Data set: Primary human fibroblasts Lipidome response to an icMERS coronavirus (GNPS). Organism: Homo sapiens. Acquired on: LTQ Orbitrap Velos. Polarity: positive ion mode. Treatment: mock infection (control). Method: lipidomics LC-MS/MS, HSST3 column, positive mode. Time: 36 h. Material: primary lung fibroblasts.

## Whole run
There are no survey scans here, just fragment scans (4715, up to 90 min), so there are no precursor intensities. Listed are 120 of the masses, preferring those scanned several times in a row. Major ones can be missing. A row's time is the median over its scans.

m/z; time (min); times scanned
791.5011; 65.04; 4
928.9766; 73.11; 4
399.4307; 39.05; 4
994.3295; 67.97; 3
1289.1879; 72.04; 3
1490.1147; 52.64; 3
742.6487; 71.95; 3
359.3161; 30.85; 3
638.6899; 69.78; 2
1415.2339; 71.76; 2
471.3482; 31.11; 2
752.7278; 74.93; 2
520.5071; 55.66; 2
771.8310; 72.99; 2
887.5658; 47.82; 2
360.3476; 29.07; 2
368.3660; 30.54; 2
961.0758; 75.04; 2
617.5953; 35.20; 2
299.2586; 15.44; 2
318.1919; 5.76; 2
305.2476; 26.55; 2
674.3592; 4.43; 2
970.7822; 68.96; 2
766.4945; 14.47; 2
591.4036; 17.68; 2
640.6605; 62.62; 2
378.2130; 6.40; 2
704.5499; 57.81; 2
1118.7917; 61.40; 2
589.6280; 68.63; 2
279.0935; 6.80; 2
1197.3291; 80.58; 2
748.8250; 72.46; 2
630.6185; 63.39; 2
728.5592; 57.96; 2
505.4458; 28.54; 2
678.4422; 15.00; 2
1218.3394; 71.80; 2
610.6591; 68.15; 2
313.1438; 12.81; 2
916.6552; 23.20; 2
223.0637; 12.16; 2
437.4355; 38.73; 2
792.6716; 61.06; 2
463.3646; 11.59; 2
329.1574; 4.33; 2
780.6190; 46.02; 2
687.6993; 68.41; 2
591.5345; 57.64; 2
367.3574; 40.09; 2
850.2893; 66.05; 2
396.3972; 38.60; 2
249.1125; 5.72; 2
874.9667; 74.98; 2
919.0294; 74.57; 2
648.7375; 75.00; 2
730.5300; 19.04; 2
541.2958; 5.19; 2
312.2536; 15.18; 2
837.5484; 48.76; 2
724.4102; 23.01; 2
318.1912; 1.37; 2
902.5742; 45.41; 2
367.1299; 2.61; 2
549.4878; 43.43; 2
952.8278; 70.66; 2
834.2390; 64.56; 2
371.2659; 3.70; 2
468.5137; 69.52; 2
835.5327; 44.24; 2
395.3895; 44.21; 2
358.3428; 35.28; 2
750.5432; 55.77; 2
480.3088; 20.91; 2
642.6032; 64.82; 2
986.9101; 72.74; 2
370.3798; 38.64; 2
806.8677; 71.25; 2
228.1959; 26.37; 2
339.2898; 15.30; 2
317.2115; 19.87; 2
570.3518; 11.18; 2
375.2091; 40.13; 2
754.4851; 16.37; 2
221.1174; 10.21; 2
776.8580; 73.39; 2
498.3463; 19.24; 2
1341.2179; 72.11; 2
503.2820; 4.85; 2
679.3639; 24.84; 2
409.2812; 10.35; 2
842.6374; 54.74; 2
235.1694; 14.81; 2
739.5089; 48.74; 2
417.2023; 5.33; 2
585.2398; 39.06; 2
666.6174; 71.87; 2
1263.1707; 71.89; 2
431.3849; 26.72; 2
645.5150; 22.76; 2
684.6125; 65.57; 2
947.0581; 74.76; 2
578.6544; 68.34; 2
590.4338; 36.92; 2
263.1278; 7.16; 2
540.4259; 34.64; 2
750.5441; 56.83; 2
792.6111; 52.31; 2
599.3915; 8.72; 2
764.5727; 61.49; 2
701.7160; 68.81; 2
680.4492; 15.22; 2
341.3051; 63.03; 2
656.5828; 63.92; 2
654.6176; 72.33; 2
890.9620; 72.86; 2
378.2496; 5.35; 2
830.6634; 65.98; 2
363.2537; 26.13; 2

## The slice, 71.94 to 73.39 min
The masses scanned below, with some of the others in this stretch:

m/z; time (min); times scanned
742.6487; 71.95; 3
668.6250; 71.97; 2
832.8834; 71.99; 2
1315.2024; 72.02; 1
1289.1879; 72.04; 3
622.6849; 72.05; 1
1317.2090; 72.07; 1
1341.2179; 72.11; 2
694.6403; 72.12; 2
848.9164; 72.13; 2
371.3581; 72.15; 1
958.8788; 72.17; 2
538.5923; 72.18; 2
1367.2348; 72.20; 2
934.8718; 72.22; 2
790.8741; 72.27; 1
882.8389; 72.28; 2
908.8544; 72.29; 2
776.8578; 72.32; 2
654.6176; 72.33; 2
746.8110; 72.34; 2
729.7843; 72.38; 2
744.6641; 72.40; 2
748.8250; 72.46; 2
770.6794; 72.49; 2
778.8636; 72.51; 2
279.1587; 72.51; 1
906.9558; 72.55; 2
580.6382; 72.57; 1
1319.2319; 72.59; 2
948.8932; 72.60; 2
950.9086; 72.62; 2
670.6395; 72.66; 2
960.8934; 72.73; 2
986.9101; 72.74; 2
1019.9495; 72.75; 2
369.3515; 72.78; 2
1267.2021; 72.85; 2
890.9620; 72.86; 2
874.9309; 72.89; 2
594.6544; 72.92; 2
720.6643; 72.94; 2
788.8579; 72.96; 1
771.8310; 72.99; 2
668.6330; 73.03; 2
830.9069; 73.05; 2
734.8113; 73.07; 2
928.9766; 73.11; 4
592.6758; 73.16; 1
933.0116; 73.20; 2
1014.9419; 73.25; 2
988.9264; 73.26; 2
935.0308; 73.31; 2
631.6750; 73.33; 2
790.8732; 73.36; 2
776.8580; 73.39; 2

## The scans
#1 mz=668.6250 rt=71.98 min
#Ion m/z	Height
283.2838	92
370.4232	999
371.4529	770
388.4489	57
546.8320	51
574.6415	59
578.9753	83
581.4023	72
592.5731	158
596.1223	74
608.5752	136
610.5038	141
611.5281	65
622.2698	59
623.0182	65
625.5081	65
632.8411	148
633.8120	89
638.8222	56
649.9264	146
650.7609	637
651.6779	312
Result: Ion formula probably C45H80NO2+. The selected precursor is its M+2 isotope peak.

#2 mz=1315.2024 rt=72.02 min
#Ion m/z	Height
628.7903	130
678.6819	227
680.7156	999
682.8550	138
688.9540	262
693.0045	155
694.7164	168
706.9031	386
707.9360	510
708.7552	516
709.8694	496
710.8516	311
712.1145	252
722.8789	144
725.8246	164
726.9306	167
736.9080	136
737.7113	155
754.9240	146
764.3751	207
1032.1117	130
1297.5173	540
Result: Ion formula probably C90H156NO4+. This ion alone may not settle the call. Some main peaks are unassigned, so the spectrum may be mixed.

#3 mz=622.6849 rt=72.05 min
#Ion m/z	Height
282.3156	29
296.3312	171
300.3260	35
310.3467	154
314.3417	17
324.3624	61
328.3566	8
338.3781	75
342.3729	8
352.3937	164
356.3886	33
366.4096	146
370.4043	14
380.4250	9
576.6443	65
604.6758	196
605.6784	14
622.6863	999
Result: Likely formula C42H87NO ([M+H]+, ion C42H88NO+). Confidence 0.83.

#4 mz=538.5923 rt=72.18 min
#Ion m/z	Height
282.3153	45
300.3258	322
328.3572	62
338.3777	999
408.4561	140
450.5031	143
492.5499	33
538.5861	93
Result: Likely formula C36H75NO ([M+H]+, ion C36H76NO+). Confidence 0.86. Likely class: Organonitrogen compounds.

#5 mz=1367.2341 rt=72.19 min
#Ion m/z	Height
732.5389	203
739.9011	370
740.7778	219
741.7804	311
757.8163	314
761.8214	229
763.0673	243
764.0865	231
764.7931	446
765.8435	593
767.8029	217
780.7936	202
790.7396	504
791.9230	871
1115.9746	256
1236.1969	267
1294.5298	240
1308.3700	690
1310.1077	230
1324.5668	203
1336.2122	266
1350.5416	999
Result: Ion formula probably C94H160NO4+. This ion alone may not settle the call. Some main peaks are unassigned, so the spectrum may be mixed.

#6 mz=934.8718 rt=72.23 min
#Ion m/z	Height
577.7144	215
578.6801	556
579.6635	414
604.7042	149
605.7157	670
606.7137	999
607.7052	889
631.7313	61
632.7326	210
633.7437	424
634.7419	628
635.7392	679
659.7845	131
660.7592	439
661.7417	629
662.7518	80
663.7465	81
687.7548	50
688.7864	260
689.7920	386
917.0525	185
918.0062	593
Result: Ion formula probably C59H114NO6+. The selected precursor is its M+2 isotope peak.

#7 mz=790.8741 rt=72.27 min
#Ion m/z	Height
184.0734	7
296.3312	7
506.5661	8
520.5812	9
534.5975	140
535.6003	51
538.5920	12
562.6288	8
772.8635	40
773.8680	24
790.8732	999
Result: Losses from the precursor: H2O to 772.8635. [M+H]+ of C54H111NO; a weak lead is N,N-dioctadecyloctadecan-1-amine oxide, CCCCCCCCCCCCCCCCCC[N+]([O-])(CCCCCCCCCCCCCCCCCC)CCCCCCCCCCCCCCCCCC or something close to it. Confidence 0.60.

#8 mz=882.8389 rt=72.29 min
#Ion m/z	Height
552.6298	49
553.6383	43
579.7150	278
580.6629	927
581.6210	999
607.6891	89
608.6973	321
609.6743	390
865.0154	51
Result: Ion formula probably C55H110NO6+. The selected precursor is its M+2 isotope peak.

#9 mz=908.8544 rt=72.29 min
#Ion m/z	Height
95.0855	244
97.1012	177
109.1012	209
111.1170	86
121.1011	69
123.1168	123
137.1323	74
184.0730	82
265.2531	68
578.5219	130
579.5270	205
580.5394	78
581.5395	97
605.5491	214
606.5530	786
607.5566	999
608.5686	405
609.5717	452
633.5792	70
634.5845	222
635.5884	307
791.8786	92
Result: By mass alone: 123.1168 C9H15+, 111.1170 C8H15+, 109.1012 C8H13+, 97.1012 C7H13+, 95.0855 C7H11+.

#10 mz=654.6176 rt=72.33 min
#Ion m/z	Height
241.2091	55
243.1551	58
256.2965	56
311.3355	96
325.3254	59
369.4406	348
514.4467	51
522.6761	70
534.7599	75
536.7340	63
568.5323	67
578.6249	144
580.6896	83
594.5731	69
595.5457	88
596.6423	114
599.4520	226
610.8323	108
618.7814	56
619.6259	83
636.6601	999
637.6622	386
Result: Reads as inorganic or metal-containing ion. Confidence 0.65.

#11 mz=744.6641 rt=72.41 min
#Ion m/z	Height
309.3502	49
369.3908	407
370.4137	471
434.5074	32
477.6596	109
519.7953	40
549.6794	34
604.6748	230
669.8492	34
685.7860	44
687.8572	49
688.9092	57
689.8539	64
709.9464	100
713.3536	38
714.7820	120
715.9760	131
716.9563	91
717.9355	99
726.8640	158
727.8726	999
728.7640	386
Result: Ion formula probably C51H86NO2+. This scan alone may not settle the call.

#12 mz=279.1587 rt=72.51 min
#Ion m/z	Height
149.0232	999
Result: [M+H]+ of C16H22O4; a weak lead is Dibutyl phthalate, CCCCOC(=O)c1ccccc1C(=O)OCCCC or something close to it. Confidence 0.52. Likely class: Benzene and substituted derivatives.

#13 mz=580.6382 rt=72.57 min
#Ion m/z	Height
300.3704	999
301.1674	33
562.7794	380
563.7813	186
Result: Composition C39H82NO+; not identified further. This scan alone may not settle the call.

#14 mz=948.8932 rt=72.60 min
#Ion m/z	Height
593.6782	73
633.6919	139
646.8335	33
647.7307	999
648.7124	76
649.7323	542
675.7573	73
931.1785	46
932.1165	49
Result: Ion formula probably C60H118NO6+. Confidence 0.90. Likely class: Glycerolipids. This scan alone may not settle the call.

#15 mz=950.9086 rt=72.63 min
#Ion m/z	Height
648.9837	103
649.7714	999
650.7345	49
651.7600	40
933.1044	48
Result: Ion formula probably C60H118NO6+. The selected precursor is its M+2 isotope peak.

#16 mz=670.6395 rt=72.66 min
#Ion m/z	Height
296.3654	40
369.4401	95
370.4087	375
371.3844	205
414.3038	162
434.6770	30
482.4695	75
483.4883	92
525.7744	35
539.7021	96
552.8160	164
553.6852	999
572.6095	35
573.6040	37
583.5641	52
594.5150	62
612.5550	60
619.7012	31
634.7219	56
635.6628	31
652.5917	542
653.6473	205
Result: Reads as inorganic or metal-containing ion. Confidence 0.65.

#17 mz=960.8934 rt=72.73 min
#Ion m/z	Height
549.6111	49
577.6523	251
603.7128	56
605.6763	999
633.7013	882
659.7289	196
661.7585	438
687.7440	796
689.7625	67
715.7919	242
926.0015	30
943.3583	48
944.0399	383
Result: Ion formula probably C61H118NO6+.

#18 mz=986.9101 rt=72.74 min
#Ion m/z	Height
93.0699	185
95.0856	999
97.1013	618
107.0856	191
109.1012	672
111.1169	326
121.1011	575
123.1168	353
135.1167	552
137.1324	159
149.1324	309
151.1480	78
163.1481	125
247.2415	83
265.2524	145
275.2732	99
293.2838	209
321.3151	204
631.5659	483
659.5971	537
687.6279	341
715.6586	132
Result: triacylglycerol; TG 60:3; C63H116O6; [M+NH4]+.

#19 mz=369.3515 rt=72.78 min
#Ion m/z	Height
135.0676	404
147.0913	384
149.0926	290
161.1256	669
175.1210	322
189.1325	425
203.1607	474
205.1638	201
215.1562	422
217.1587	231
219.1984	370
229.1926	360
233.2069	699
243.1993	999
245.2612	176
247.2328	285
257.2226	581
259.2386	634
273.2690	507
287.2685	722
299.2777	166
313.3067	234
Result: Composition C27H45+; not identified further. This scan alone may not settle the call. Some main peaks are unassigned, so the spectrum may be mixed.

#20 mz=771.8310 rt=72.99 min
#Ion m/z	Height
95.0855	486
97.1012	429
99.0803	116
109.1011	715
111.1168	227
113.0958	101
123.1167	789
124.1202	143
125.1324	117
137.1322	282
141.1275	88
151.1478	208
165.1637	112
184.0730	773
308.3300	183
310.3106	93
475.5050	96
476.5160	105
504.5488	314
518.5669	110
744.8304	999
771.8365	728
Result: By mass alone: 137.1322 C10H17+, 123.1167 C9H15+, 109.1011 C8H13+, 97.1012 C7H13+, 95.0855 C7H11+.

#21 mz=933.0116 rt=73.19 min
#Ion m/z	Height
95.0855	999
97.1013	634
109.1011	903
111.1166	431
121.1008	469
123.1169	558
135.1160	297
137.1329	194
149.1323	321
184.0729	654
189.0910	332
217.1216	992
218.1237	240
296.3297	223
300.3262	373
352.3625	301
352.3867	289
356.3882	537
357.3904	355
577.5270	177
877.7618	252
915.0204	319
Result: By mass alone: 123.1169 C9H15+, 121.1008 C9H13+, 109.1011 C8H13+, 97.1013 C7H13+, 95.0855 C7H11+.

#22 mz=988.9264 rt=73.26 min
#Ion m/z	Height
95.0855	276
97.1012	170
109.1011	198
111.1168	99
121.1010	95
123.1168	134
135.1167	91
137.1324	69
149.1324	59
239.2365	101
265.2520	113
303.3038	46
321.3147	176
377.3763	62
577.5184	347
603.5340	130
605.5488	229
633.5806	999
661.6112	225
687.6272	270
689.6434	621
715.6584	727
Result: Level 3: TG 60:2 | C63H118O6 | [M+NH4]+.

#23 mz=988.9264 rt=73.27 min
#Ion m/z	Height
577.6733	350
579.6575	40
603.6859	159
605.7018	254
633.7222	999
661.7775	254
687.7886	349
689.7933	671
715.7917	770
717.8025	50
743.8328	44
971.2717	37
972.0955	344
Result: Ion formula probably C63H122NO6+.

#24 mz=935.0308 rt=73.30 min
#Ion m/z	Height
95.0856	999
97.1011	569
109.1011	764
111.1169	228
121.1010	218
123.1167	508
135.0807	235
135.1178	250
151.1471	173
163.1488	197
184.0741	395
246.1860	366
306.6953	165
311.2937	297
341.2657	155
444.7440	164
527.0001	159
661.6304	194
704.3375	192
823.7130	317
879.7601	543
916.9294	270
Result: By mass alone: 135.0807 C9H11O+, 123.1167 C9H15+, 109.1011 C8H13+, 97.1011 C7H13+, 95.0856 C7H11+.

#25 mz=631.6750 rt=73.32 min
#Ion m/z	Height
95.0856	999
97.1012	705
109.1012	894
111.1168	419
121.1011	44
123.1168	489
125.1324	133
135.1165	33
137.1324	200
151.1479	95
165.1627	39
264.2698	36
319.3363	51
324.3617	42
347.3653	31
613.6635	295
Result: Losses from the precursor: H2O to 613.6635. Likely formula C44H86O ([M+H]+, ion C44H87O+). Confidence 0.80.
Structure candidates for C44H86O [M+H]+, most likely first: 8% CCCCCCCCC=CCCCCCCCCCCCCC(O)CCCCCCCCCCCC=CCCCCCCCC (in silico) | 3% CCCCCCCCC=CCCCCCCCCCCCCCC(=O)CCCCCCCCCCCCCCCCCCCC (in silico) | 89% none of these

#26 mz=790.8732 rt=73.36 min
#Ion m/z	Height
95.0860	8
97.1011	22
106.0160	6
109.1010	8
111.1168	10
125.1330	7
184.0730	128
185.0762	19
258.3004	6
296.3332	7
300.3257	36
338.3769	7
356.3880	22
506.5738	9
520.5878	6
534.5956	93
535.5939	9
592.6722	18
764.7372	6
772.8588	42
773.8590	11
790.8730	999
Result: By mass alone: 125.1330 C9H17+, 111.1168 C8H15+, 109.1010 C8H13+, 97.1011 C7H13+, 95.0860 C7H11+.

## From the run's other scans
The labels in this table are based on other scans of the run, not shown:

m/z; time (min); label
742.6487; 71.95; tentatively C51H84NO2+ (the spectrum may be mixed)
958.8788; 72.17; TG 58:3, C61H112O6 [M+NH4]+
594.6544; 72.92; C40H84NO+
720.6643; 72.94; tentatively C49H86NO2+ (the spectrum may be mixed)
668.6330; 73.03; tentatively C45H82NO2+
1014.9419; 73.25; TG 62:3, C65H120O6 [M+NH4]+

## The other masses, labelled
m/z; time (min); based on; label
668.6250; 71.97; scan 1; perhaps an isotope peak of C45H80NO2+
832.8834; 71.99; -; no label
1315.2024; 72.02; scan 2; tentatively C90H156NO4+ (the spectrum may be mixed)
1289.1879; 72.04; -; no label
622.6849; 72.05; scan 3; probably C42H87NO [M+H]+
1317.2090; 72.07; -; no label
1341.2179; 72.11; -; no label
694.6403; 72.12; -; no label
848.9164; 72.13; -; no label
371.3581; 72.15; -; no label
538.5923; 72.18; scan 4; probably C36H75NO [M+H]+
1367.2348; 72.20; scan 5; tentatively C94H160NO4+ (the spectrum may be mixed)
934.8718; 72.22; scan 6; perhaps an isotope peak of C59H114NO6+
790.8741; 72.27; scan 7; tentatively N,N-dioctadecyloctadecan-1-amine oxide or an isomer, C54H111NO [M+H]+, usually a lab contaminant
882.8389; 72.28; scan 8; perhaps an isotope peak of C55H110NO6+
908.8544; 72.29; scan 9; no label
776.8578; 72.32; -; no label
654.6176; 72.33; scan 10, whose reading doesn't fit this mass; no label
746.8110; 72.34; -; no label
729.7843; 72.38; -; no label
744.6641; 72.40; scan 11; tentatively C51H86NO2+
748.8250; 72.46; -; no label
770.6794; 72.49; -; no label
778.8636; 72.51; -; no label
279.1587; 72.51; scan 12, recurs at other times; tentatively Dibutyl phthalate or an isomer, C16H22O4 [M+H]+, usually a lab contaminant (perhaps background, or a peak's tail)
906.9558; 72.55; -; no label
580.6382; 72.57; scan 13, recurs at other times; probably C39H82NO+ (perhaps background, or a peak's tail)
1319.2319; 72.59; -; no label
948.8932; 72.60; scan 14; tentatively C60H118NO6+
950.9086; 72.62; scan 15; perhaps an isotope peak of C60H118NO6+
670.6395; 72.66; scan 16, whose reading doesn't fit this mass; no label
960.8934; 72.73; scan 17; tentatively C61H118NO6+
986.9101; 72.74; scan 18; TG 60:3, C63H116O6 [M+NH4]+
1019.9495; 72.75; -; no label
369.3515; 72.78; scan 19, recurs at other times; probably C27H45+ (the spectrum may be mixed) (perhaps background, or a peak's tail)
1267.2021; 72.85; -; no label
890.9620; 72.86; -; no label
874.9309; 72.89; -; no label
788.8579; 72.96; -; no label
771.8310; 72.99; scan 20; no label
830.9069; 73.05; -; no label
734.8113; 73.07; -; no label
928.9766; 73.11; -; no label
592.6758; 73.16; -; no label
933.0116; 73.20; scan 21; no label
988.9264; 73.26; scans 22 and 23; TG 60:2, C63H118O6 [M+NH4]+
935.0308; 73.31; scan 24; no label
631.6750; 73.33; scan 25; probably C44H86O [M+H]+
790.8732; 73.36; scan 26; no label
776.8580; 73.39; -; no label